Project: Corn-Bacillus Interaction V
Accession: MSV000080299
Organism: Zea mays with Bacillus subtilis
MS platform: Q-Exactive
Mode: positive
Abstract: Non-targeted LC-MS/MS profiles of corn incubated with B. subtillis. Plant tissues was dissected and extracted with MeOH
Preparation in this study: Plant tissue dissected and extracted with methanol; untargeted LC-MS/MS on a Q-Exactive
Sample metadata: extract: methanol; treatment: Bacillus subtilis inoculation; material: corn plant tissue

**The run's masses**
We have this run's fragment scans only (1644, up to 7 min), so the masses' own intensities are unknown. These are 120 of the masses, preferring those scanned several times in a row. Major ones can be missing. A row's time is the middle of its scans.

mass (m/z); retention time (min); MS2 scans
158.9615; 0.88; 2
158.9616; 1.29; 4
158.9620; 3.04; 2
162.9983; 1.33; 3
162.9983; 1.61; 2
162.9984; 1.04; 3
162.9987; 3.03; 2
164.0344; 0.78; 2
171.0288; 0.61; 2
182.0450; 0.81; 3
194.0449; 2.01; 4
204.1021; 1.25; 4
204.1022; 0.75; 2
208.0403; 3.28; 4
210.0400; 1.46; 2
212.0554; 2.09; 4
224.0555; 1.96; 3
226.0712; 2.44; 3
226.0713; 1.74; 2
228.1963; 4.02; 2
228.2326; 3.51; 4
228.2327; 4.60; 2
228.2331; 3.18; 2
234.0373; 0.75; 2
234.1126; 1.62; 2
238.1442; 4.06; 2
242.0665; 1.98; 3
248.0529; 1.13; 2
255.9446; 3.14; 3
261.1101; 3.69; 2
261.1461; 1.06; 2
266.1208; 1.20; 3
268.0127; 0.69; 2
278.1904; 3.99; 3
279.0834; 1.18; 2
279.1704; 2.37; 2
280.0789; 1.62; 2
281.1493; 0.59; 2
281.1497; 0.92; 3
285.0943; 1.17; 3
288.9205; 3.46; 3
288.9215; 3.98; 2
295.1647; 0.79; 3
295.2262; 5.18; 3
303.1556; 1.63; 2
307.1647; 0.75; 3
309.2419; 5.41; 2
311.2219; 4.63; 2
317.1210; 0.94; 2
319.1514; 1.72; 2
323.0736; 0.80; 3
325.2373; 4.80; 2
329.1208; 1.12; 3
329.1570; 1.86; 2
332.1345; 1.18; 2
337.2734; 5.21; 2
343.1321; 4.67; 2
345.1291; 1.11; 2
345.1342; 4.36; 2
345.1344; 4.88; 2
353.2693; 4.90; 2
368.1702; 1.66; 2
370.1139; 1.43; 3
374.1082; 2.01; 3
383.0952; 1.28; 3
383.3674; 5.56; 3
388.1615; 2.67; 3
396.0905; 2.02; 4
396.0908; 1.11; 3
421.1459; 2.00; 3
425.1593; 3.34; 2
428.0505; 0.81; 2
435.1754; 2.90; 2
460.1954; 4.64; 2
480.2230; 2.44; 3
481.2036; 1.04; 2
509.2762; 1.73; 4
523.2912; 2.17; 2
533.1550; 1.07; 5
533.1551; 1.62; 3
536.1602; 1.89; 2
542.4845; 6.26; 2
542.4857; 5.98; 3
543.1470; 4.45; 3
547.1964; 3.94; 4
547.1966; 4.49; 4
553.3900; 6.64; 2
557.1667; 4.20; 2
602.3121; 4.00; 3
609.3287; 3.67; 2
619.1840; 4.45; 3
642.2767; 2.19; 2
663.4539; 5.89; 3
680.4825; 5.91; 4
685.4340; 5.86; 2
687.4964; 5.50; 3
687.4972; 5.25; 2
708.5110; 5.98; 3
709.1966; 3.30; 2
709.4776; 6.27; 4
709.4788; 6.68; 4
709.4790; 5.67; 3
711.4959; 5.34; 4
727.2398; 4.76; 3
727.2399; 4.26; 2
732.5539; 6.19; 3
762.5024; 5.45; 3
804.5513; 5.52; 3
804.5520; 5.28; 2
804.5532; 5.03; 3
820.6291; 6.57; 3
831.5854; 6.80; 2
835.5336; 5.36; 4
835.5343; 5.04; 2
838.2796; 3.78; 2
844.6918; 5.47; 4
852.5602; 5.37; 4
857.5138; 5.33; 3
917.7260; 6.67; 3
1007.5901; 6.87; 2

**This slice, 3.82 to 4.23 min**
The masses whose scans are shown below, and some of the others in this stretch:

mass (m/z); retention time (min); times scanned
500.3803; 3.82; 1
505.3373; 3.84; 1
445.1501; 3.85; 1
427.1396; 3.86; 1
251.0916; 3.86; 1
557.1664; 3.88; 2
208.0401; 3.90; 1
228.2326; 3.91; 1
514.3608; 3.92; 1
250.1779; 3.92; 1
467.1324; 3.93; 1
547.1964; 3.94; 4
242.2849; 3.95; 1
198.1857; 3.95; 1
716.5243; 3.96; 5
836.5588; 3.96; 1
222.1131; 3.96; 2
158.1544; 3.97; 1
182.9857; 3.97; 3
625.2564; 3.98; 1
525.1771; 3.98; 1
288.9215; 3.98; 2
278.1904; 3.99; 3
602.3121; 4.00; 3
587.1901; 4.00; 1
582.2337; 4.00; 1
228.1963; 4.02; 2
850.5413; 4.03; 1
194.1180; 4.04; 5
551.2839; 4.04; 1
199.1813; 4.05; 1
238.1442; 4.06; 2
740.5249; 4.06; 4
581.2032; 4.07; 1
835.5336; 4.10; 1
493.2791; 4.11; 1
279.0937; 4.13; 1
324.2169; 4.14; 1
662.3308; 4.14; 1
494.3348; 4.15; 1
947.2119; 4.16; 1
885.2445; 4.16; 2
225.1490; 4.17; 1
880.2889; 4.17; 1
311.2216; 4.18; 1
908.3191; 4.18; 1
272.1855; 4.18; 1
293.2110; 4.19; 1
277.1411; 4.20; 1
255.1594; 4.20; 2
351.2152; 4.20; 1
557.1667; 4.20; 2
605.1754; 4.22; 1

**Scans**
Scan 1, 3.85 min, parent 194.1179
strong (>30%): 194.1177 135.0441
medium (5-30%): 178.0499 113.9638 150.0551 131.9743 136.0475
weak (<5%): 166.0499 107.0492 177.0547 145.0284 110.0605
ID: C11H16NO2+; most likely C11H15NO2 as [M+H]+. No structure assigned. Confidence 0.74.
Assigned peaks: m/z 107.0492 C7H7O+ (loss of C4H9NO); m/z 135.0441 C8H7O2+ (loss of C3H9N); m/z 150.0551 C8H8NO2+ (loss of C3H8); m/z 194.1177 precursor

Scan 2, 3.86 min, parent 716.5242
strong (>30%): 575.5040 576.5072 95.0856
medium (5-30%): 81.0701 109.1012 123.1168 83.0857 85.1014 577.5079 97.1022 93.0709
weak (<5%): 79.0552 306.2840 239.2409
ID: Level 3: PE 34:2 | C39H74NO8P | [M+H]+.
Assigned peaks: m/z 79.0552 C6H7+; m/z 81.0701 C6H9+; m/z 83.0857 C6H11+; m/z 85.1014 C6H13+; m/z 93.0709 C7H9+; m/z 95.0856 C7H11+; m/z 97.1022 C7H13+; m/z 109.1012 C8H13+; m/z 123.1168 C9H15+; m/z 575.5040 C37H67O4+

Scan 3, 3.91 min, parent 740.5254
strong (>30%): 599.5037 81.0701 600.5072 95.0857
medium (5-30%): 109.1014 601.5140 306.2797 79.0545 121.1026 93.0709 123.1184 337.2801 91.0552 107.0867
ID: [M+H]+ of PE 36:4, C41H74NO8P (rule-based lipid annotation).
Assigned peaks: m/z 79.0545 C6H7+; m/z 81.0701 C6H9+; m/z 91.0552 C7H7+; m/z 93.0709 C7H9+; m/z 95.0857 C7H11+; m/z 109.1014 C8H13+; m/z 306.2797 C20H36NO+; m/z 599.5037 C39H67O4+

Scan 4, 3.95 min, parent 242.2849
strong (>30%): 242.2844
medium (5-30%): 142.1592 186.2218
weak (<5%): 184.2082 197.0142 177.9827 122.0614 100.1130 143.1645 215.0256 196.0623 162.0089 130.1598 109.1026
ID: Composition C16H36N+; not identified further. A better scan would help confirm this. Confidence 0.98.
Assigned peaks: m/z 100.1130 C6H14N+; m/z 130.1598 C8H20N+; m/z 142.1592 C9H20N+; m/z 186.2218 C12H28N+ (loss of C4H8); m/z 242.2844 precursor

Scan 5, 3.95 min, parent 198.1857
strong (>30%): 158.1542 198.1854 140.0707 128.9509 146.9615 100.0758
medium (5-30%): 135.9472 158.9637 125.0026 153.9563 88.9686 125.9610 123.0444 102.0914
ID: Small ions: 158.1542 C9H20NO+. No formula scored well. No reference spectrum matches.

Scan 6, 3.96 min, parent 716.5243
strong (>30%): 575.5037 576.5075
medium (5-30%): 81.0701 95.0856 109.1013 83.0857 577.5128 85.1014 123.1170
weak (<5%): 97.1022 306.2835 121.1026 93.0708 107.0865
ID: Lipid: PE 34:2 (C39H74NO8P, [M+H]+).
Assigned peaks: m/z 81.0701 C6H9+; m/z 83.0857 C6H11+; m/z 85.1014 C6H13+; m/z 93.0708 C7H9+; m/z 95.0856 C7H11+; m/z 97.1022 C7H13+; m/z 107.0865 C8H11+; m/z 109.1013 C8H13+; m/z 123.1170 C9H15+; m/z 575.5037 C37H67O4+

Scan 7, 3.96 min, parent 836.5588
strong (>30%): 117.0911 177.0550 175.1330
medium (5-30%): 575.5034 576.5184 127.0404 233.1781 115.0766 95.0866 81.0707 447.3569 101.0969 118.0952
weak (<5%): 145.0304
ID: Ion formula probably C39H82NO17+. Confidence 0.51.
Assigned peaks: m/z 81.0707 C6H9+; m/z 101.0969 C6H13O+; m/z 117.0911 C6H13O2+; m/z 175.1330 C9H19O3+; m/z 177.0550 C10H9O3+; m/z 233.1781 C15H23NO+•; m/z 575.5034 C37H67O4+; m/z 576.5184 C33H70NO6+

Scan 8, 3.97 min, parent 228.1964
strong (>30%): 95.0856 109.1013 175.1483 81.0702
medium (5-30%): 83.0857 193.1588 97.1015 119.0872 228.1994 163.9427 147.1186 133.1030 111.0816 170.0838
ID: Composition C13H26NO2+; not identified further. Confidence 1.00.
Assigned peaks: m/z 81.0702 C6H9+; m/z 83.0857 C6H11+; m/z 95.0856 C7H11+; m/z 97.1015 C7H13+; m/z 109.1013 C8H13+; m/z 175.1483 C13H19+ (loss of 2 H2O + NH3); m/z 193.1588 C13H21O+ (loss of H2O + NH3)

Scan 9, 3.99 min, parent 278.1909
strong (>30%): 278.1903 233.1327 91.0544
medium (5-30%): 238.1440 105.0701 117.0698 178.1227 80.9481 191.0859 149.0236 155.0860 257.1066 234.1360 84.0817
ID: Composition C20H24N+; not identified further. Confidence 1.00.
Assigned peaks: m/z 84.0817 C5H10N+; m/z 91.0544 C7H7+; m/z 105.0701 C8H9+; m/z 117.0698 C9H9+; m/z 155.0860 C12H11+; m/z 191.0859 C15H11+ (loss of C5H13N); m/z 233.1327 C18H17+ (loss of C2H7N); m/z 278.1903 precursor

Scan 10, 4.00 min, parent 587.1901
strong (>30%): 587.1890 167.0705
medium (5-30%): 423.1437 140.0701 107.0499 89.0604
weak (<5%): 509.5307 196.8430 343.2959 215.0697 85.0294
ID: C31H32NaO10+; most likely C31H32O10 as [M+Na]+. No structure assigned. This ion alone may not settle the call. Confidence 0.72.
Assigned peaks: m/z 89.0604 C4H9O2+; m/z 107.0499 C7H7O+; m/z 167.0705 C9H11O3+; m/z 215.0697 C13H11O3+; m/z 587.1890 precursor

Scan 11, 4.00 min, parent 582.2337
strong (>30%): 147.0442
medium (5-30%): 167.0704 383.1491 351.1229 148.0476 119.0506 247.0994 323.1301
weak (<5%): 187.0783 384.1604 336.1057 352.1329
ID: Elutes with scan 10, and the two masses fit one molecule, C31H32O10, as [M+Na]+ there and [M+NH4]+ here. So this ion is probably C31H36NO10+.
Assigned peaks: m/z 147.0442 C9H7O2+; m/z 167.0704 C9H11O3+; m/z 351.1229 C21H19O5+; m/z 383.1491 C22H23O6+

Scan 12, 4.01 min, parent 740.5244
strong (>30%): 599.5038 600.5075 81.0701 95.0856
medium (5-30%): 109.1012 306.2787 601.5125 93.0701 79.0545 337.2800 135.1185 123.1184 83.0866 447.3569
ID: [M+H]+ of PE 36:4, C41H74NO8P (rule-based lipid annotation).
Assigned peaks: m/z 79.0545 C6H7+; m/z 81.0701 C6H9+; m/z 83.0866 C6H11+; m/z 93.0701 C7H9+; m/z 95.0856 C7H11+; m/z 109.1012 C8H13+; m/z 306.2787 C20H36NO+; m/z 599.5038 C39H67O4+

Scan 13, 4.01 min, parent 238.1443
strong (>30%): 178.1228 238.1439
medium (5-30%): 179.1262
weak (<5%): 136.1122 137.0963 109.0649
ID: C13H20NO3+; most likely C13H19NO3 as [M+H]+. No structure assigned. Confidence 0.77.
Assigned peaks: m/z 136.1122 C9H14N+; m/z 178.1228 C11H16NO+ (loss of C2H4O2); m/z 238.1439 precursor

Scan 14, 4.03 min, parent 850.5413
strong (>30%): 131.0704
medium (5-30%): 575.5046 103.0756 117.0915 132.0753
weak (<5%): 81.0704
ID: Small ions: 117.0915 C6H13O2+, 103.0756 C5H11O2+. No formula scored well. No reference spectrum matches.

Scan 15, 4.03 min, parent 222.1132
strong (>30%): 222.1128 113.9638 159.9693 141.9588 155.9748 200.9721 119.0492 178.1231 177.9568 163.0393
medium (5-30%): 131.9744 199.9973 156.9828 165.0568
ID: Ion formula probably C12H16NO3+. A better scan would help confirm this. Some main peaks are unassigned, so the spectrum may be mixed.

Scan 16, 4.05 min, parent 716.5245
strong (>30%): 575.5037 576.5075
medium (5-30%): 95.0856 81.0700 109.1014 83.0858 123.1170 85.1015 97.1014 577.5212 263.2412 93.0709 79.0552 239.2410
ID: PE 34:2, C39H74NO8P, [M+H]+; phosphatidylethanolamine by its class-specific fragments. Only the total of carbons and double bonds is known.
Assigned peaks: m/z 79.0552 C6H7+; m/z 81.0700 C6H9+; m/z 83.0858 C6H11+; m/z 85.1015 C6H13+; m/z 93.0709 C7H9+; m/z 95.0856 C7H11+; m/z 97.1014 C7H13+; m/z 109.1014 C8H13+; m/z 123.1170 C9H15+; m/z 575.5037 C37H67O4+; m/z 577.5212 C37H69O4+

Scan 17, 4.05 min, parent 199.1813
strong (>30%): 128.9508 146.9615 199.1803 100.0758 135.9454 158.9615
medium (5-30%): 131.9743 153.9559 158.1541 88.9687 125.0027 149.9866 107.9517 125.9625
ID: Ion formula probably C11H23N2O+. This spectrum alone may not be enough to confirm it. Some main peaks are unassigned, so the spectrum may be mixed.

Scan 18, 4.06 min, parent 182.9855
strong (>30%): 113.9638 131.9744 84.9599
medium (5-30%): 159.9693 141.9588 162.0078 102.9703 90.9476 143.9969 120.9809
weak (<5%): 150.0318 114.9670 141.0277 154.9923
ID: Likely inorganic or metal-containing ion. Confidence 0.80.

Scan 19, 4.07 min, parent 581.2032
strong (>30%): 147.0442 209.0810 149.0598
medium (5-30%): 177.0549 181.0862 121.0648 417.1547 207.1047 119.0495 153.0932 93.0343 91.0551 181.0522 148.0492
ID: Ion formula probably C31H33O11+. Confidence 0.51.
Assigned peaks: m/z 91.0551 C7H7+; m/z 93.0343 C6H5O+; m/z 119.0495 C8H7O+; m/z 121.0648 C8H9O+; m/z 147.0442 C9H7O2+; m/z 149.0598 C9H9O2+; m/z 177.0549 C10H9O3+; m/z 181.0862 C10H13O3+; m/z 209.0810 C11H13O4+; m/z 417.1547 C22H25O8+

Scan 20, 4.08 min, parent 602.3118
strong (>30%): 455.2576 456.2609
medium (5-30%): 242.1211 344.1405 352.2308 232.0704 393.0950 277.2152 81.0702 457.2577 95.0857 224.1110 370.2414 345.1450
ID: Ion formula probably C28H48N3O9S+. This ion alone may not settle the call. Confidence 0.71.
Assigned peaks: m/z 81.0702 C6H9+; m/z 95.0857 C7H11+; m/z 224.1110 C12H18NOS+; m/z 232.0704 C11H10N3O3+; m/z 242.1211 C12H20NO2S+; m/z 344.1405 C15H24N2O5S+•; m/z 352.2308 C20H34NO2S+; m/z 370.2414 C20H36NO3S+; m/z 393.0950 C14H21N2O9S+; m/z 455.2576 C23H39N2O5S+

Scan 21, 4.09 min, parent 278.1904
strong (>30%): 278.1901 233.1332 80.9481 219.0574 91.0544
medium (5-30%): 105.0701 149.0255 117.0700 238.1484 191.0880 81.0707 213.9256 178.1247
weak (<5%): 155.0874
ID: Composition C20H24N+; not identified further. Confidence 1.00. Likely class: Dibenzocycloheptenes.
Assigned peaks: m/z 81.0707 C6H9+; m/z 91.0544 C7H7+; m/z 105.0701 C8H9+; m/z 117.0700 C9H9+; m/z 233.1332 C18H17+ (loss of C2H7N); m/z 278.1901 precursor

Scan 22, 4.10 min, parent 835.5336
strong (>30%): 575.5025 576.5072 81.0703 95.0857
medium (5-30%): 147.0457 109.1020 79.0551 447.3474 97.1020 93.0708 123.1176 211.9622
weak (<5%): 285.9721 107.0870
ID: C43H80O13P+; most likely C43H79O13P as [M+H]+. No structure assigned. Confidence 0.87. Likely class: Glycerophospholipids.
Assigned peaks: m/z 79.0551 C6H7+; m/z 81.0703 C6H9+; m/z 93.0708 C7H9+; m/z 95.0857 C7H11+; m/z 97.1020 C7H13+; m/z 109.1020 C8H13+; m/z 123.1176 C9H15+; m/z 447.3474 C28H47O4+; m/z 575.5025 C37H67O4+

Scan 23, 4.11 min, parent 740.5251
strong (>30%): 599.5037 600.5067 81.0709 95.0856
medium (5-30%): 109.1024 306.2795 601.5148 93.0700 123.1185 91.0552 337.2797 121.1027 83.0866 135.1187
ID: PE 36:4, C41H74NO8P, [M+H]+; phosphatidylethanolamine by its class-specific fragments.
Assigned peaks: m/z 81.0709 C6H9+; m/z 83.0866 C6H11+; m/z 91.0552 C7H7+; m/z 93.0700 C7H9+; m/z 95.0856 C7H11+; m/z 306.2795 C20H36NO+; m/z 599.5037 C39H67O4+

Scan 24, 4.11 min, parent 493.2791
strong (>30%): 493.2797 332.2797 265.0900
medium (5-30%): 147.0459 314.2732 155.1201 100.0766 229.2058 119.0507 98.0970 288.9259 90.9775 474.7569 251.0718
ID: Small ions: 100.0766 C5H10NO+, 98.0970 C6H12N+. No formula scored well. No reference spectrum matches.

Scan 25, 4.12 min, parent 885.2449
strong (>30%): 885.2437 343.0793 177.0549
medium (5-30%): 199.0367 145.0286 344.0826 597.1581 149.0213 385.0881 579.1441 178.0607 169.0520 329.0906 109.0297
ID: [M+Na]+ of C40H46O21; a weak lead is COc1cc(C=CC(=O)OCC2OC(COC(C)=O)(OC3OC(COC(C)=O)C(O)C(OC(C)=O)C3OC(C)=O)C(OC(=O)C=Cc3ccc(O)c(OC)c3)C2O)ccc1O or something close to it. Confidence 0.53.
Assigned peaks: m/z 145.0286 C9H5O2+; m/z 149.0213 C6H6NaO3+; m/z 177.0549 C10H9O3+; m/z 199.0367 C10H8NaO3+; m/z 343.0793 C16H16NaO7+; m/z 885.2437 precursor

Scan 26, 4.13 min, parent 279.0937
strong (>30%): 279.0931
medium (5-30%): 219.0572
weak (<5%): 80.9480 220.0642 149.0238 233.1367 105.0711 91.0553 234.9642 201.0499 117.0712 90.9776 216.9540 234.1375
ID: Ion formula probably C18H16OP+.

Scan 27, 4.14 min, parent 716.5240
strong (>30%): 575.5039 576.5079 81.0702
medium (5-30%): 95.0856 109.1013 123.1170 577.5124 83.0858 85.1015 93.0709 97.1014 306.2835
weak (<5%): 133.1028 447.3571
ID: [M+H]+ of PE 34:2, C39H74NO8P (rule-based lipid annotation).
Assigned peaks: m/z 81.0702 C6H9+; m/z 83.0858 C6H11+; m/z 85.1015 C6H13+; m/z 95.0856 C7H11+; m/z 97.1014 C7H13+; m/z 109.1013 C8H13+; m/z 123.1170 C9H15+; m/z 575.5039 C37H67O4+

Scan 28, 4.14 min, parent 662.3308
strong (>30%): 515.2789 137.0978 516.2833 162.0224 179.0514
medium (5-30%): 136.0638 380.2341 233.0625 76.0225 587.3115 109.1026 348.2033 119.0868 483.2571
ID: Ion formula probably C30H52N3O11S+. Confidence 0.77.
Assigned peaks: m/z 76.0225 C2H6NS+; m/z 136.0638 C7H8N2O+•; m/z 162.0224 C5H8NO3S+; m/z 179.0514 C8H9N3S+•; m/z 348.2033 C16H30NO7+; m/z 515.2789 C25H43N2O7S+

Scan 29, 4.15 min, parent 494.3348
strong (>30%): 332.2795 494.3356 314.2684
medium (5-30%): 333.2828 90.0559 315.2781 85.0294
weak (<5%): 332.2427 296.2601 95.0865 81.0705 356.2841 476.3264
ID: C24H48NO9+; most likely C24H47NO9 as [M+H]+. No structure assigned. Confidence 0.86.
Assigned peaks: m/z 85.0294 C4H5O2+; m/z 90.0559 C3H8NO2+; m/z 296.2601 C18H34NO2+; m/z 314.2684 C18H36NO3+; m/z 332.2427 C17H34NO5+; m/z 332.2795 C18H38NO4+; m/z 494.3356 precursor

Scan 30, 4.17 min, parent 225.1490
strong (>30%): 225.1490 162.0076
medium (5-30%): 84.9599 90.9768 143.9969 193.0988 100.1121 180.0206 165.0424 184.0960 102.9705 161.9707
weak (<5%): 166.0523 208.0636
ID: Ion formula probably C13H21O3+. A better scan would help confirm this. Some main peaks are unassigned, so the spectrum may be mixed.

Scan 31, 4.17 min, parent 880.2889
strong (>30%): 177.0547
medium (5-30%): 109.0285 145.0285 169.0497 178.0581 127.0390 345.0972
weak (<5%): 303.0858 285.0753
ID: Elutes with scan 25, and the two masses fit one molecule, C40H46O21, as [M+Na]+ there and [M+NH4]+ here. [M+NH4]+ of C40H46O21; a weak lead is COc1cc(C=CC(=O)OCC2OC(COC(C)=O)(OC3OC(COC(C)=O)C(O)C(OC(C)=O)C3OC(C)=O)C(OC(=O)C=Cc3ccc(O)c(OC)c3)C2O)ccc1O or something close to it. Confidence 0.53.
Assigned peaks: m/z 109.0285 C6H5O2+; m/z 127.0390 C6H7O3+; m/z 145.0285 C9H5O2+; m/z 169.0497 C8H9O4+; m/z 177.0547 C10H9O3+; m/z 303.0858 C16H15O6+; m/z 345.0972 C18H17O7+

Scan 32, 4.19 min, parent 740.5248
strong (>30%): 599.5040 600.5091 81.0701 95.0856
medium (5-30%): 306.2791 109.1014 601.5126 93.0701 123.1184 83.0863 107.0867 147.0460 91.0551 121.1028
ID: Lipid: PE 36:4 (C41H74NO8P, [M+H]+).
Assigned peaks: m/z 81.0701 C6H9+; m/z 83.0863 C6H11+; m/z 91.0551 C7H7+; m/z 93.0701 C7H9+; m/z 95.0856 C7H11+; m/z 109.1014 C8H13+; m/z 306.2791 C20H36NO+; m/z 599.5040 C39H67O4+; m/z 600.5091 C35H71NO4P+

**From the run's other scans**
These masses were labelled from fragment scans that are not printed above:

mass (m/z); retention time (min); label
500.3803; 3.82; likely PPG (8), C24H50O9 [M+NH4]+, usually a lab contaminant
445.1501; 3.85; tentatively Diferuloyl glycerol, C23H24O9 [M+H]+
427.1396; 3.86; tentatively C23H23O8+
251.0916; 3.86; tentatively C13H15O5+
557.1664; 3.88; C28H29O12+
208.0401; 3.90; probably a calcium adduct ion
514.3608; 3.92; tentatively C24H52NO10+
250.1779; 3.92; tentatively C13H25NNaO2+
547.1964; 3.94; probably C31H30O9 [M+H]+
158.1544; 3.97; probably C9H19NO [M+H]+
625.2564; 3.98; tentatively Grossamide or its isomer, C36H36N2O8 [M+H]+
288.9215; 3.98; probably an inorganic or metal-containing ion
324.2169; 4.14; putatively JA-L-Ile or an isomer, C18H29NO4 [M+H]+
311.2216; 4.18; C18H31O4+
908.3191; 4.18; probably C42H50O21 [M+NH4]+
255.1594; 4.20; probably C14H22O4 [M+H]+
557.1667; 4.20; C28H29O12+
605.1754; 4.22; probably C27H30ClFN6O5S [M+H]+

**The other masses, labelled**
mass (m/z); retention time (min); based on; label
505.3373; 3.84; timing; probably [M+Na]+ of the molecule that gives 500.3803 (likely PPG (8)), usually a lab contaminant
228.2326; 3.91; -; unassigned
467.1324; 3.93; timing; probably [M+Na]+ of the molecule that gives 445.1501 (tentatively Diferuloyl glycerol)
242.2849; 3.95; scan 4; probably C16H36N+
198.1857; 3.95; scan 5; unassigned
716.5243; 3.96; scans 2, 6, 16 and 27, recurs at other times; PE 34:2, C39H74NO8P [M+H]+ (perhaps background, or a peak's tail)
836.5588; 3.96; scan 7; tentatively C39H82NO17+
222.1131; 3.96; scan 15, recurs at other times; tentatively C12H16NO3+ (the spectrum may be mixed) (perhaps background, or a peak's tail)
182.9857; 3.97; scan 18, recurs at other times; probably an inorganic or metal-containing ion (perhaps background, or a peak's tail)
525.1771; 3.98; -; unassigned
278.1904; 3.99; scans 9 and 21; C20H24N+
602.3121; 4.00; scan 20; tentatively C28H48N3O9S+
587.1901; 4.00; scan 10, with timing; probably [M+Na]+ of the molecule that gives 582.2337 (C31H32O10)
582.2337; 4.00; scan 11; probably C31H32O10 [M+NH4]+
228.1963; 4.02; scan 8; C13H26NO2+
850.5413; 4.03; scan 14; unassigned
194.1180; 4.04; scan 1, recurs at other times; probably C11H15NO2 [M+H]+ (perhaps background, or a peak's tail)
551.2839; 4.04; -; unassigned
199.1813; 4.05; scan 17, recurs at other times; tentatively C11H23N2O+ (the spectrum may be mixed) (perhaps background, or a peak's tail)
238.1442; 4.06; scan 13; probably C13H19NO3 [M+H]+
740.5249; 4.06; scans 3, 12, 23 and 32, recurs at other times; PE 36:4, C41H74NO8P [M+H]+ (perhaps background, or a peak's tail)
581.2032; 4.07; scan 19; tentatively C31H33O11+
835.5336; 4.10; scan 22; probably C43H79O13P [M+H]+
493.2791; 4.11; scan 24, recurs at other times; unassigned (perhaps background, or a peak's tail)
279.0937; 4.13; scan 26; tentatively C18H16OP+
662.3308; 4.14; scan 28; tentatively C30H52N3O11S+
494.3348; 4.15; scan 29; probably C24H47NO9 [M+H]+
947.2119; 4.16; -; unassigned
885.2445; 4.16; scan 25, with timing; probably [M+Na]+ of the molecule that gives 880.2889 (C40H46O21)
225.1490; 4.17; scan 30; tentatively C13H21O3+ (the spectrum may be mixed)
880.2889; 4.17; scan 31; tentatively COc1cc(C=CC(=O)OCC2OC(COC(C)=O)(OC3OC(COC(C)=O)C(O)C(OC(C)=O)C3OC(C)=O)C(OC(=O)C=Cc3ccc(O)c(OC)c3)C2O)ccc1O or an isomer, C40H46O21 [M+NH4]+
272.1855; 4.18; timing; probably [M+NH4]+ of the molecule that gives 255.1594 (C14H22O4)
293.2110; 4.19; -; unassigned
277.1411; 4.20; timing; probably [M+Na]+ of the molecule that gives 255.1594 (C14H22O4)
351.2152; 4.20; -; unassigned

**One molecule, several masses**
- At 3.82 min, 2 masses probably come from one molecule, likely PPG (8) (C24H50O9), usually a lab contaminant: 500.3803 [M+NH4]+ and 505.3373 [M+Na]+.
- At 3.85 min, 2 masses probably come from one molecule, tentatively Diferuloyl glycerol (C23H24O9): 445.1501 [M+H]+ and 467.1324 [M+Na]+.
- At 4.00 min, 2 masses probably come from one molecule, C31H32O10: 582.2337 [M+NH4]+ and 587.1901 [M+Na]+.
- At 4.17 min, 2 masses probably come from one molecule, tentatively COc1cc(C=CC(=O)OCC2OC(COC(C)=O)(OC3OC(COC(C)=O)C(O)C(OC(C)=O)C3OC(C)=O)C(OC(=O)C=Cc3ccc(O)c(OC)c3)C2O)ccc1O or an isomer (C40H46O21): 880.2889 [M+NH4]+ and 885.2445 [M+Na]+.
- At 4.20 min, 3 masses probably come from one molecule, C14H22O4: 255.1594 [M+H]+, 277.1411 [M+Na]+ and 272.1855 [M+NH4]+.